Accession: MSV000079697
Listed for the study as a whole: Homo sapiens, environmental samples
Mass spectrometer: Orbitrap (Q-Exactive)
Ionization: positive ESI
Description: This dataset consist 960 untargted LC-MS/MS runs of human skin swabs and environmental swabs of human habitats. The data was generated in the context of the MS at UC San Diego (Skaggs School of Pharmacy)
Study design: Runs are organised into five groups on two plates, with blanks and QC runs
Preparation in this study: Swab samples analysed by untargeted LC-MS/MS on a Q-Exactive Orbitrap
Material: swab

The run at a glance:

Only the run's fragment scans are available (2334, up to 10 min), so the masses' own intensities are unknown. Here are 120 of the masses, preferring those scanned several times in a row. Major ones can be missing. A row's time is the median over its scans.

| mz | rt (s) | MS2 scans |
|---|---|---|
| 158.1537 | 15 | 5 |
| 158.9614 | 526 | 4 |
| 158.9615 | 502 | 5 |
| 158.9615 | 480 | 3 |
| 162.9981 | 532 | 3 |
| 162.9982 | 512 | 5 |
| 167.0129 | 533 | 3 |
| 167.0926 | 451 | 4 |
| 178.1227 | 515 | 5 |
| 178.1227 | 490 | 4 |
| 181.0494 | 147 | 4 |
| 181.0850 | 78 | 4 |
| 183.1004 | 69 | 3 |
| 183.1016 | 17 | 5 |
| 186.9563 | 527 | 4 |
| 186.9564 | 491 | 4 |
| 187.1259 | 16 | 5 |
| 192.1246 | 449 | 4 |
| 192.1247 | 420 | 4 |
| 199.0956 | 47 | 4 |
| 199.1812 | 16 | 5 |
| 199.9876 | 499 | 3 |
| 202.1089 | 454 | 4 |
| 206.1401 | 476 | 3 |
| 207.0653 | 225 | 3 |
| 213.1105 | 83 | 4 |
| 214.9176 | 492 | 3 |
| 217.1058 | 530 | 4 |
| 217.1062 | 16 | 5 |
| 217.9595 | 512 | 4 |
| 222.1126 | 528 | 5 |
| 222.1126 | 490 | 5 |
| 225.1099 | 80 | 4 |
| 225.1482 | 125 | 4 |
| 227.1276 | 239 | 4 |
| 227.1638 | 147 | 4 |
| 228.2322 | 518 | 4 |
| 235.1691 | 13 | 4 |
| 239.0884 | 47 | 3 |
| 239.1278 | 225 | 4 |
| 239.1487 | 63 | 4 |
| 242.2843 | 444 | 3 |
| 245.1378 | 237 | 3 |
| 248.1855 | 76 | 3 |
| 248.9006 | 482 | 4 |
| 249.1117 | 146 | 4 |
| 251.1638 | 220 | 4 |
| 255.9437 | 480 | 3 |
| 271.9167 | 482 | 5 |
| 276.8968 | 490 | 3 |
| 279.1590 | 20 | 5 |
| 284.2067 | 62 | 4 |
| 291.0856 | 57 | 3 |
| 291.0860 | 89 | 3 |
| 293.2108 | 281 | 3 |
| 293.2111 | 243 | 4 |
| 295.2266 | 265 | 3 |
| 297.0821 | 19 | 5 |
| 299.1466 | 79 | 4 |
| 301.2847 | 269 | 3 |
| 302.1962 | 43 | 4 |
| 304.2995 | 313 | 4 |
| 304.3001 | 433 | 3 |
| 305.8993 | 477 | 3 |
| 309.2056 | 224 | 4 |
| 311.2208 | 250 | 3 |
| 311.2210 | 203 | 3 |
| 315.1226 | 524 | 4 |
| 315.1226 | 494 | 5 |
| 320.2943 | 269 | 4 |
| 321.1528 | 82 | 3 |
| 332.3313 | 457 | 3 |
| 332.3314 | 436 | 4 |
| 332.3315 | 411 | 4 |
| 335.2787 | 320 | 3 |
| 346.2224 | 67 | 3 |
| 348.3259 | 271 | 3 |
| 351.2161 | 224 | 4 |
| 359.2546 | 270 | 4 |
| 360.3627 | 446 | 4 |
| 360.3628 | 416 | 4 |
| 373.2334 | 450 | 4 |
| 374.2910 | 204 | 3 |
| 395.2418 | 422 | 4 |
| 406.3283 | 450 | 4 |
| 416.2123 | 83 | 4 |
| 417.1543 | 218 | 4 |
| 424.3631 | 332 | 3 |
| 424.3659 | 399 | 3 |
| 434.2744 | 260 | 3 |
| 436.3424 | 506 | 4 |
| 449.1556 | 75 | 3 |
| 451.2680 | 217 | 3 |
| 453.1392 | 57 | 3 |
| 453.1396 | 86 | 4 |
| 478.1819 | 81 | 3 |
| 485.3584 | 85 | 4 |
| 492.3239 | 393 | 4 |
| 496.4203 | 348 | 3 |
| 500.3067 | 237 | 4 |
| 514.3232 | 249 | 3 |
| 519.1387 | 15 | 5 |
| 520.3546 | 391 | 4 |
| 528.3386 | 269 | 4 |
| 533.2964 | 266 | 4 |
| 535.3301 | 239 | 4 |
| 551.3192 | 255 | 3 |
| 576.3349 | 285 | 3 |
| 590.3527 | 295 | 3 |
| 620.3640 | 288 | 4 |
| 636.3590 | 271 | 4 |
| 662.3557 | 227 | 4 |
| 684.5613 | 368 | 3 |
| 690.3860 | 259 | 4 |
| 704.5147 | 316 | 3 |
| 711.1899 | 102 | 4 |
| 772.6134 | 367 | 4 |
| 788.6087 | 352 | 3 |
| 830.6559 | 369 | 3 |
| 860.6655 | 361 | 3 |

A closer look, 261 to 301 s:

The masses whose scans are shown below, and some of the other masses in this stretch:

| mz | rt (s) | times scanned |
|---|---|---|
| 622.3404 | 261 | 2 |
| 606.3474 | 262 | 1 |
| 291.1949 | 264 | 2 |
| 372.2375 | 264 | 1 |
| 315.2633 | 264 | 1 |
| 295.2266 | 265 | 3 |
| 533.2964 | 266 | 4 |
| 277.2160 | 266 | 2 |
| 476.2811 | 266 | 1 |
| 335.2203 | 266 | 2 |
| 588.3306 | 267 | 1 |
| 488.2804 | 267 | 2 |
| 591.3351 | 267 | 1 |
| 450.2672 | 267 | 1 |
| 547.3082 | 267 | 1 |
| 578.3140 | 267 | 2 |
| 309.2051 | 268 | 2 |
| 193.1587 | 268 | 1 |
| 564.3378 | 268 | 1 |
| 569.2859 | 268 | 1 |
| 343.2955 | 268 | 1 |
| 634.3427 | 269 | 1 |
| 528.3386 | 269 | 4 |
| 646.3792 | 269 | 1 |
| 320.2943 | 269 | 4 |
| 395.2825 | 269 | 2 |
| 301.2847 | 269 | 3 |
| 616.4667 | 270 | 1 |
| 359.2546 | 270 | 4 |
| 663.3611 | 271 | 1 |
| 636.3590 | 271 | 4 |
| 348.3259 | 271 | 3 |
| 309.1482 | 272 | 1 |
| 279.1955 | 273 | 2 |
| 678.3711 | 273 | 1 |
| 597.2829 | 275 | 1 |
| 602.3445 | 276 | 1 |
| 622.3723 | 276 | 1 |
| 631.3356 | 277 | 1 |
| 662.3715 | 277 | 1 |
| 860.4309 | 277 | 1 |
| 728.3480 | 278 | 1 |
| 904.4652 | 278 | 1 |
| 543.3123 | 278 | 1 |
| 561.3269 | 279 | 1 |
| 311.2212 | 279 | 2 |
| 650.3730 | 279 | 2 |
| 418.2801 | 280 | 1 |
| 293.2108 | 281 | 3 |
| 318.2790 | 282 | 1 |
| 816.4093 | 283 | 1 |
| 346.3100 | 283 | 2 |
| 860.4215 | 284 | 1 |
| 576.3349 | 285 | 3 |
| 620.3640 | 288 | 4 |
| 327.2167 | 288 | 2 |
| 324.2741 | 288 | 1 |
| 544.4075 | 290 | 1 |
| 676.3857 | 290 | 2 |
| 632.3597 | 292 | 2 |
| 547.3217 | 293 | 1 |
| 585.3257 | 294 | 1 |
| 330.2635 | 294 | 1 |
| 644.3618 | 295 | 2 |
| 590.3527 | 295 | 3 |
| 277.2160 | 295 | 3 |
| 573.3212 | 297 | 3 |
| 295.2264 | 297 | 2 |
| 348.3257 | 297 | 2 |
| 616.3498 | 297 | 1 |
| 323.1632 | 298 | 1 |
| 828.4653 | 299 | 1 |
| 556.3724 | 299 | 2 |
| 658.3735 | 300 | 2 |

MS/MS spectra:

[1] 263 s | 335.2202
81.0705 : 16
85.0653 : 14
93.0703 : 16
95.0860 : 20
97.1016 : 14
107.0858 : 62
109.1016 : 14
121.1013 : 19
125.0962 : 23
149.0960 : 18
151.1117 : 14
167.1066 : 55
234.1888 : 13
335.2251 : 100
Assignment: By mass alone: 125.0962 C8H13O+, 121.1013 C9H13+, 109.1016 C8H13+, 107.0858 C8H11+, 97.1016 C7H13+, 95.0860 C7H11+, 93.0703 C7H9+, 85.0653 C5H9O+, 81.0705 C6H9+. Formula: undetermined. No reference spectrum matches.

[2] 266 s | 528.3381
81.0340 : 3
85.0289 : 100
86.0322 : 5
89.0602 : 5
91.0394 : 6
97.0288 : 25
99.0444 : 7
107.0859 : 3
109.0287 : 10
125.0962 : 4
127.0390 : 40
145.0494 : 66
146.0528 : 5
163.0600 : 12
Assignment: Likely formula C24H46O11 ([M+NH4]+, ion C24H50NO11+). Confidence 0.99.
Fragment ions: 85.0289 C4H5O2+; 89.0602 C4H9O2+; 91.0394 C3H7O3+; 97.0288 C5H5O2+; 99.0444 C5H7O2+; 109.0287 C6H5O2+; 127.0390 C6H7O3+; 145.0494 C6H9O4+; 163.0600 C6H11O5+
Ranked candidates for C24H46O11 [M+NH4]+: CCCCCCCCCCCCOC1OC(COC2OC(CO)C(O)C(O)C2O)C(O)C(O)C1O: 6%; CCCCCCCCCCCCOC1OC(CO)C(OC2OC(CO)C(O)C(O)C2O)C(O)C1O: 4%; not listed: 90%

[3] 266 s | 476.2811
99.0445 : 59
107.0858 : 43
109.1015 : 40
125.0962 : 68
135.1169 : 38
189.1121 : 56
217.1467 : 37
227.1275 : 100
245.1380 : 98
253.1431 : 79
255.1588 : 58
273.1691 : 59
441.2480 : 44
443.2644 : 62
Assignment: By mass alone: 135.1169 C10H15+, 125.0962 C8H13O+, 109.1015 C8H13+, 107.0858 C8H11+, 99.0445 C5H7O2+. Formula: undetermined. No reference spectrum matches.

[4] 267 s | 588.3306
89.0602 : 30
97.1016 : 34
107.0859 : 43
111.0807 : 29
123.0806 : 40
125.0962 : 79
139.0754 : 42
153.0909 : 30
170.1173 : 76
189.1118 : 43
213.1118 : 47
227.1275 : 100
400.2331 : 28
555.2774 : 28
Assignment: By mass alone: 125.0962 C8H13O+, 123.0806 C8H11O+, 111.0807 C7H11O+, 107.0859 C8H11+, 97.1016 C7H13+, 89.0602 C4H9O2+. Formula candidates: C29H51NO9P+, score 0.41. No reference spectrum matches.

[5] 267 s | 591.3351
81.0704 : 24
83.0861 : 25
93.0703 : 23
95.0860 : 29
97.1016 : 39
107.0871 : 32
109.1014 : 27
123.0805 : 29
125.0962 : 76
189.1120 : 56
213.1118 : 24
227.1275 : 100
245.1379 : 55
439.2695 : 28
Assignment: By mass alone: 125.0962 C8H13O+, 123.0805 C8H11O+, 109.1014 C8H13+, 97.1016 C7H13+, 95.0860 C7H11+, 93.0703 C7H9+, 83.0861 C6H11+, 81.0704 C6H9+. Formula: undetermined. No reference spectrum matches.

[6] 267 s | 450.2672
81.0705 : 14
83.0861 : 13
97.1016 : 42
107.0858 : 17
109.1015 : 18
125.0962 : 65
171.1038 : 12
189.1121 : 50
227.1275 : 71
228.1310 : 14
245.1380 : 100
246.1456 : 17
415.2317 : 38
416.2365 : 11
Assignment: Best ion formula, uncertain: C21H40NO9+.
Fragment ions: 81.0705 C6H9+; 83.0861 C6H11+; 97.1016 C7H13+; 107.0858 C8H11+; 109.1015 C8H13+; 125.0962 C8H13O+; 171.1038 C12H13N+•; 189.1121 C9H17O4+; 227.1275 C12H19O4+; 245.1380 C12H21O5+; 415.2317 C21H35O8+ loss of H2O + NH3

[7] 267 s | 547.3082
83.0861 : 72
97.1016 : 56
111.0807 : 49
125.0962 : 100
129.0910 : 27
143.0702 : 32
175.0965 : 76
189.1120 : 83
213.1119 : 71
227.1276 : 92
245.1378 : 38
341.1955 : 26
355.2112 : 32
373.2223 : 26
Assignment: Best ion formula, uncertain: C27H47O11+.
Fragment ions: 83.0861 C6H11+; 97.1016 C7H13+; 111.0807 C7H11O+; 125.0962 C8H13O+; 129.0910 C7H13O2+; 143.0702 C7H11O3+; 175.0965 C8H15O4+; 189.1120 C9H17O4+; 213.1119 C11H17O4+; 227.1276 C12H19O4+; 245.1378 C12H21O5+; 341.1955 C18H29O6+; 355.2112 C19H31O6+; 373.2223 C19H33O7+

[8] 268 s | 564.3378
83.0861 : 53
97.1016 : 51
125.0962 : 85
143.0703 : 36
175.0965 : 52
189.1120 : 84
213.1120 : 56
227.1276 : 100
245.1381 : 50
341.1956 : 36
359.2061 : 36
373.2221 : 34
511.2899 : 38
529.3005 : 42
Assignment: Best ion formula, uncertain: C27H50NO11+.
Fragment ions: 83.0861 C6H11+; 97.1016 C7H13+; 125.0962 C8H13O+; 143.0703 C7H11O3+; 175.0965 C8H15O4+; 189.1120 C9H17O4+; 213.1120 C11H17O4+; 227.1276 C12H19O4+; 245.1381 C12H21O5+; 341.1956 C18H29O6+; 359.2061 C18H31O7+; 373.2221 C19H33O7+; 511.2899 C27H43O9+ loss of 2 H2O + NH3; 529.3005 C27H45O10+ loss of H2O + NH3

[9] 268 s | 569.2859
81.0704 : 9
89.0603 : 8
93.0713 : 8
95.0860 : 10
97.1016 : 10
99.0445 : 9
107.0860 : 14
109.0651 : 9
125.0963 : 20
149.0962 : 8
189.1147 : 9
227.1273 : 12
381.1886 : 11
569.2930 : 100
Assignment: By mass alone: 149.0962 C10H13O+, 125.0963 C8H13O+, 109.0651 C7H9O+, 107.0860 C8H11+, 99.0445 C5H7O2+, 97.1016 C7H13+, 95.0860 C7H11+, 89.0603 C4H9O2+, 81.0704 C6H9+. Formula: undetermined. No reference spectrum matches.

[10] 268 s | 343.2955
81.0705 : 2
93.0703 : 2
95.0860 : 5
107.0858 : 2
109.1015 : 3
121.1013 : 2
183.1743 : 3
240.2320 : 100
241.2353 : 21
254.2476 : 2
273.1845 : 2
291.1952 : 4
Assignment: The ion is C19H39N2O3+. Confidence 1.00. Likely class: Carboxylic acids and derivatives.
Fragment ions: 95.0860 C7H11+; 240.2320 C15H30NO+

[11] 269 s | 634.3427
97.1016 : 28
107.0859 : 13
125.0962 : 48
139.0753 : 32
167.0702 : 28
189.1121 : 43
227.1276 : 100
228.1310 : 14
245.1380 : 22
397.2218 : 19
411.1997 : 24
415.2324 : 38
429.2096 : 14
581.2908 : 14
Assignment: Best ion formula, uncertain: C30H52NO13+. Confidence 0.69.
Fragment ions: 97.1016 C7H13+; 107.0859 C8H11+; 125.0962 C8H13O+; 139.0753 C8H11O2+; 167.0702 C9H11O3+; 189.1121 C9H17O4+; 227.1276 C12H19O4+; 245.1380 C12H21O5+; 397.2218 C21H33O7+; 415.2324 C21H35O8+

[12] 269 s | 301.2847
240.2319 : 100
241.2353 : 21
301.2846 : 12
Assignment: [M+H]+ of C17H36N2O2; probably lauramidopropyl dimethylamine oxide, CCCCCCCCCCCC(=O)NCCC[N+](C)(C)[O-] or a near isomer. Confidence 0.76. Likely class: Fatty Acyls.
Fragment ions: 240.2319 C15H30NO+ loss of C2H7NO; 301.2846 C17H37N2O2+ precursor

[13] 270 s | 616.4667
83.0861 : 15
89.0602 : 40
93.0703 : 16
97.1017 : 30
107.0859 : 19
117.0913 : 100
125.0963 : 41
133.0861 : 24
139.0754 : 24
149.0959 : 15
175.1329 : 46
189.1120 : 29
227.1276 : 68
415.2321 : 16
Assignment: By mass alone: 125.0963 C8H13O+, 117.0913 C6H13O2+, 107.0859 C8H11+, 97.1017 C7H13+, 93.0703 C7H9+, 89.0602 C4H9O2+, 83.0861 C6H11+. Formula: undetermined. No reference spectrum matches.

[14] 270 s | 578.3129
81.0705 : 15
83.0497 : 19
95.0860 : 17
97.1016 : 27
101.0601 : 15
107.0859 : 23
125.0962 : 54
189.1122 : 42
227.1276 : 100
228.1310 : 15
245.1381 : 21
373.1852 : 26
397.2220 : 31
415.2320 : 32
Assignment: Best ion formula, uncertain: C27H48NO12+.
Fragment ions: 81.0705 C6H9+; 83.0497 C5H7O+; 95.0860 C7H11+; 97.1016 C7H13+; 101.0601 C5H9O2+; 107.0859 C8H11+; 125.0962 C8H13O+; 189.1122 C9H17O4+; 227.1276 C12H19O4+; 245.1381 C12H21O5+; 373.1852 C18H29O8+; 397.2220 C21H33O7+; 415.2320 C21H35O8+

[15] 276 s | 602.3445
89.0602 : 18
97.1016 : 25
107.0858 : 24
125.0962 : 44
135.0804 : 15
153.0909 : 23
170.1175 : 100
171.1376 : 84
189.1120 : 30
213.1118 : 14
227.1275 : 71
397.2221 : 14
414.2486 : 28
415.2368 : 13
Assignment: Formula candidates: C30H53NO9P+, score 0.64. The first would be C30H52NO9P as [M+H]+. Assuming C30H53NO9P+: fragment formulas: 227.1275 C12H19O4+, 213.1118 C11H17O4+, 189.1120 C9H17O4+, 171.1376 C10H19O2+, 170.1175 C9H16NO2+, 153.0909 C9H13O2+, 135.0804 C9H11O+, 125.0962 C8H13O+, 107.0858 C8H11+, 97.1016 C7H13+, 89.0602 C4H9O2+. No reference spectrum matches.

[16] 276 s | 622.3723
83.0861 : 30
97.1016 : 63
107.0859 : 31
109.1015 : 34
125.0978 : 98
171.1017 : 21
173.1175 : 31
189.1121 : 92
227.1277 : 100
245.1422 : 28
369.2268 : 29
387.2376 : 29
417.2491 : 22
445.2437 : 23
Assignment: By mass alone: 173.1175 C9H17O3+, 109.1015 C8H13+, 107.0859 C8H11+, 97.1016 C7H13+, 83.0861 C6H11+. Formula: undetermined. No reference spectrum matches.

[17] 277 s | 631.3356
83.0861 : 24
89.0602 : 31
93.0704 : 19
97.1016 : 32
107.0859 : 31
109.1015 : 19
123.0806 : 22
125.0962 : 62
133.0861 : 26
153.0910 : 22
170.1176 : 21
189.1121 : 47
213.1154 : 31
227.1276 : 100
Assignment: By mass alone: 125.0962 C8H13O+, 123.0806 C8H11O+, 109.1015 C8H13+, 107.0859 C8H11+, 97.1016 C7H13+, 93.0704 C7H9+, 89.0602 C4H9O2+, 83.0861 C6H11+. Formula: undetermined. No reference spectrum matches.

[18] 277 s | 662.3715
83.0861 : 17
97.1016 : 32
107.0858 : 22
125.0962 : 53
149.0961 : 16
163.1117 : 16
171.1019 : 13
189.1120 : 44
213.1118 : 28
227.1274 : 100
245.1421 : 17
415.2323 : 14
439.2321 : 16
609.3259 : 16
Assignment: Best ion formula, uncertain: C32H56NO13+. This scan alone may not settle the call. Confidence 0.61.
Fragment ions: 83.0861 C6H11+; 97.1016 C7H13+; 107.0858 C8H11+; 125.0962 C8H13O+; 149.0961 C10H13O+; 163.1117 C11H15O+; 171.1019 C9H15O3+; 189.1120 C9H17O4+; 213.1118 C11H17O4+; 227.1274 C12H19O4+; 245.1421 C15H19NO2+•; 415.2323 C21H35O8+; 439.2321 C23H35O8+; 609.3259 C32H49O11+ loss of 2 H2O + NH3

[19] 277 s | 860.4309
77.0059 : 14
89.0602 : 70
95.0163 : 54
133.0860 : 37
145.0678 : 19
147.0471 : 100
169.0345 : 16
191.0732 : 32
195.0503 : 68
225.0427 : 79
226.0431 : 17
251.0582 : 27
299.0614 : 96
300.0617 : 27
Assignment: By mass alone: 89.0602 C4H9O2+. Formula: undetermined. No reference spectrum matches.

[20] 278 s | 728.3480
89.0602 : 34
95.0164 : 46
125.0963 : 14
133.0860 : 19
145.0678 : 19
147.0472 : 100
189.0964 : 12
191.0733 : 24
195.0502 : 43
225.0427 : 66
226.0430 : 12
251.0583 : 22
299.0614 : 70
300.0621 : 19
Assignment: By mass alone: 125.0963 C8H13O+, 89.0602 C4H9O2+. Formula: undetermined. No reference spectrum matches.

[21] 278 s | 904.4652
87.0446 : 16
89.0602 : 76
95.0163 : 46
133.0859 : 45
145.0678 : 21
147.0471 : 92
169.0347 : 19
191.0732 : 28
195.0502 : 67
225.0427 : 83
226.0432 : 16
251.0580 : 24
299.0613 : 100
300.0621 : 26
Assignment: By mass alone: 89.0602 C4H9O2+, 87.0446 C4H7O2+. Formula: undetermined. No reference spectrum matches.

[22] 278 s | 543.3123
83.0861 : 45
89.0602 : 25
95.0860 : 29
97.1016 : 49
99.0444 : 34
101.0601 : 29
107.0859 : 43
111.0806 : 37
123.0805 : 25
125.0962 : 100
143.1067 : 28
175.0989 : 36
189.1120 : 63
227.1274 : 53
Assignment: Formula candidates: C23H47N2O12+, score 0.55. The first would be C23H46N2O12 as [M+H]+. Assuming C23H47N2O12+: peaks explained: 227.1274 C12H19O4+, 189.1120 C9H17O4+, 143.1067 C8H15O2+, 125.0962 C8H13O+, 123.0805 C8H11O+, 111.0806 C7H11O+, 107.0859 C8H11+, 101.0601 C5H9O2+, 99.0444 C5H7O2+, 97.1016 C7H13+, 95.0860 C7H11+, 89.0602 C4H9O2+, 83.0861 C6H11+. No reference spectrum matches.

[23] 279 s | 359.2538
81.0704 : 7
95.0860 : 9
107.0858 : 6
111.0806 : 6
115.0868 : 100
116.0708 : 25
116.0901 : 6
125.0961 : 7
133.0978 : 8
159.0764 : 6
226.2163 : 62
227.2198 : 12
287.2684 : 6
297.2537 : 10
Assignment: Best ion formula, uncertain: C18H35N2O5+. This ion alone may not settle the call. Confidence 0.65.
Fragment ions: 81.0704 C6H9+; 95.0860 C7H11+; 107.0858 C8H11+; 111.0806 C7H11O+; 115.0868 C5H11N2O+; 116.0708 C5H10NO2+; 125.0961 C8H13O+; 159.0764 C6H11N2O3+; 226.2163 C14H28NO+; 287.2684 C16H35N2O2+ loss of C2O3; 297.2537 C17H33N2O2+ loss of CH2O3

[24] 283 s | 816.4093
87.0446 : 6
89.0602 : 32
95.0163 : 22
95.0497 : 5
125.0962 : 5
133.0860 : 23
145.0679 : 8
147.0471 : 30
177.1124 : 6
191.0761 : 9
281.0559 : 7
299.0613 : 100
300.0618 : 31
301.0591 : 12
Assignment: Reads as siloxane background ion. Confidence 0.95.

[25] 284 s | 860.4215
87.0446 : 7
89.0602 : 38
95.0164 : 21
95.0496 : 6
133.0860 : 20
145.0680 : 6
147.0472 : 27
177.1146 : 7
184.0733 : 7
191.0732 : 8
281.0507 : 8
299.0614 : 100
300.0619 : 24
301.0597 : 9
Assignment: By mass alone: 95.0496 C6H7O+, 89.0602 C4H9O2+, 87.0446 C4H7O2+. Formula: undetermined. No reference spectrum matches.

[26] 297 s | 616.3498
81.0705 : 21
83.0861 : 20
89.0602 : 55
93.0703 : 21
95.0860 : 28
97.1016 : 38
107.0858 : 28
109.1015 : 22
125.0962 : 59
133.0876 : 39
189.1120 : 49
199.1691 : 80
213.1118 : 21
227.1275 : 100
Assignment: By mass alone: 125.0962 C8H13O+, 109.1015 C8H13+, 107.0858 C8H11+, 97.1016 C7H13+, 95.0860 C7H11+, 93.0703 C7H9+, 89.0602 C4H9O2+, 83.0861 C6H11+, 81.0705 C6H9+. Formula candidates: C34H50NO9+, score 0.12. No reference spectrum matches.

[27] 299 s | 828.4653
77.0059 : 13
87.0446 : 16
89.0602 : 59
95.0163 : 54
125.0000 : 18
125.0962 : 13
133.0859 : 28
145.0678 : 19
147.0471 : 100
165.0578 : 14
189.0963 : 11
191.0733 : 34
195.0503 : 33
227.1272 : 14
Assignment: By mass alone: 125.0962 C8H13O+, 89.0602 C4H9O2+, 87.0446 C4H7O2+. Formula: undetermined. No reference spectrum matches.

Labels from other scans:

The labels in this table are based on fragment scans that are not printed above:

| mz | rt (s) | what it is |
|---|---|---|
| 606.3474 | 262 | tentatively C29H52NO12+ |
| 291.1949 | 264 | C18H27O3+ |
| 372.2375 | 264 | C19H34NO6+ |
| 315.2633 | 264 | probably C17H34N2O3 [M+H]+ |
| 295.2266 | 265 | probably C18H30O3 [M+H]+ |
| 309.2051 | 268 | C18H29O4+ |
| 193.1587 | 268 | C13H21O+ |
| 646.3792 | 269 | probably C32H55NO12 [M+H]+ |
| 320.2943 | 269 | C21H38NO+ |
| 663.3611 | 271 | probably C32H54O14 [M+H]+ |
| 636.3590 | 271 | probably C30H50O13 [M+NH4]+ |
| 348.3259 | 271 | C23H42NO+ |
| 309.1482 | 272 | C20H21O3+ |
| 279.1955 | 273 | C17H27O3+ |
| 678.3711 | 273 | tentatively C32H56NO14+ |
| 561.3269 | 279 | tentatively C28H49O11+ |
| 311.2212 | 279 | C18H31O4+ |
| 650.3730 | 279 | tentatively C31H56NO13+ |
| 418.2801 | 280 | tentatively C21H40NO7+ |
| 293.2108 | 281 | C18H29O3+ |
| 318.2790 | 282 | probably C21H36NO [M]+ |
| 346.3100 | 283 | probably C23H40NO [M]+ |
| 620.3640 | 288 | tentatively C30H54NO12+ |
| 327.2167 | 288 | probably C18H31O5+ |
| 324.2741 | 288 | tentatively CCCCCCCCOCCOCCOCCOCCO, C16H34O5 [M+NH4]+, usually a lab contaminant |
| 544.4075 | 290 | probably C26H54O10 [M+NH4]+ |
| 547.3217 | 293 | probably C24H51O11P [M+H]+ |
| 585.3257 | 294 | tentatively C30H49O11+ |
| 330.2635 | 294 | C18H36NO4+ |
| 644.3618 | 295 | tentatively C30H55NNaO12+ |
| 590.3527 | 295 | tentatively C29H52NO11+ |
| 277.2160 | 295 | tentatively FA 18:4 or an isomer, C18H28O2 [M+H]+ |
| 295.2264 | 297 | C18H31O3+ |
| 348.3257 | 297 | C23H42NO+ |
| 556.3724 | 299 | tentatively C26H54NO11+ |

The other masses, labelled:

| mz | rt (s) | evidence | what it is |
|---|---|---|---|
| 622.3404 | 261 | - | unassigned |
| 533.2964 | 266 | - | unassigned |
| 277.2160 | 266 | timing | probably [M+H-H2O]+ of the molecule that gives 295.2266 (C18H30O3) |
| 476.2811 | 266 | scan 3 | unassigned |
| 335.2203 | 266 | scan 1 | unassigned |
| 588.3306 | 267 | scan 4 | unassigned |
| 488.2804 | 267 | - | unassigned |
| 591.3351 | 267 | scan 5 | unassigned |
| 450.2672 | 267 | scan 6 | tentatively C21H40NO9+ |
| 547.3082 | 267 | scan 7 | tentatively C27H47O11+ |
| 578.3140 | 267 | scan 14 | tentatively C27H48NO12+ |
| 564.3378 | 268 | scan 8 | tentatively C27H50NO11+ |
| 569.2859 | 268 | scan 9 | unassigned |
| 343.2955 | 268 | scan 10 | C19H39N2O3+ |
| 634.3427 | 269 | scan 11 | tentatively C30H52NO13+ |
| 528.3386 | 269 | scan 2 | probably C24H46O11 [M+NH4]+ |
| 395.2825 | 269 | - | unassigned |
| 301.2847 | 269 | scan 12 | likely lauramidopropyl dimethylamine oxide or an isomer, C17H36N2O2 [M+H]+, usually a lab contaminant |
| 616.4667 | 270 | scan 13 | unassigned |
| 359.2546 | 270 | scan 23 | tentatively C18H35N2O5+ |
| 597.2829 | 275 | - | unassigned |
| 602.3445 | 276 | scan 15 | unassigned |
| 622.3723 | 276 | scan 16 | unassigned |
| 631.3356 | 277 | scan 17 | unassigned |
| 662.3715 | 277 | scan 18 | tentatively C32H56NO13+ |
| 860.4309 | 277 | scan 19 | unassigned |
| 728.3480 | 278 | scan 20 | unassigned |
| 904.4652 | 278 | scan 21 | unassigned |
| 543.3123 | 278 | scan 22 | unassigned |
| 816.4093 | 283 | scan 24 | probably a siloxane background ion |
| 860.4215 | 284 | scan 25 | unassigned |
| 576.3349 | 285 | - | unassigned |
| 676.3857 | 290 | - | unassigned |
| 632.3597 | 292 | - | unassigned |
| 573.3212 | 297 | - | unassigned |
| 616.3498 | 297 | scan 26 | unassigned |
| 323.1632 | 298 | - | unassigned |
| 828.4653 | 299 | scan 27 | unassigned |
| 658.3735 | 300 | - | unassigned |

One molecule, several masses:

- At 265 s, 2 masses probably come from one molecule, C18H30O3: 295.2266 [M+H]+ and 277.2160 [M+H-H2O]+.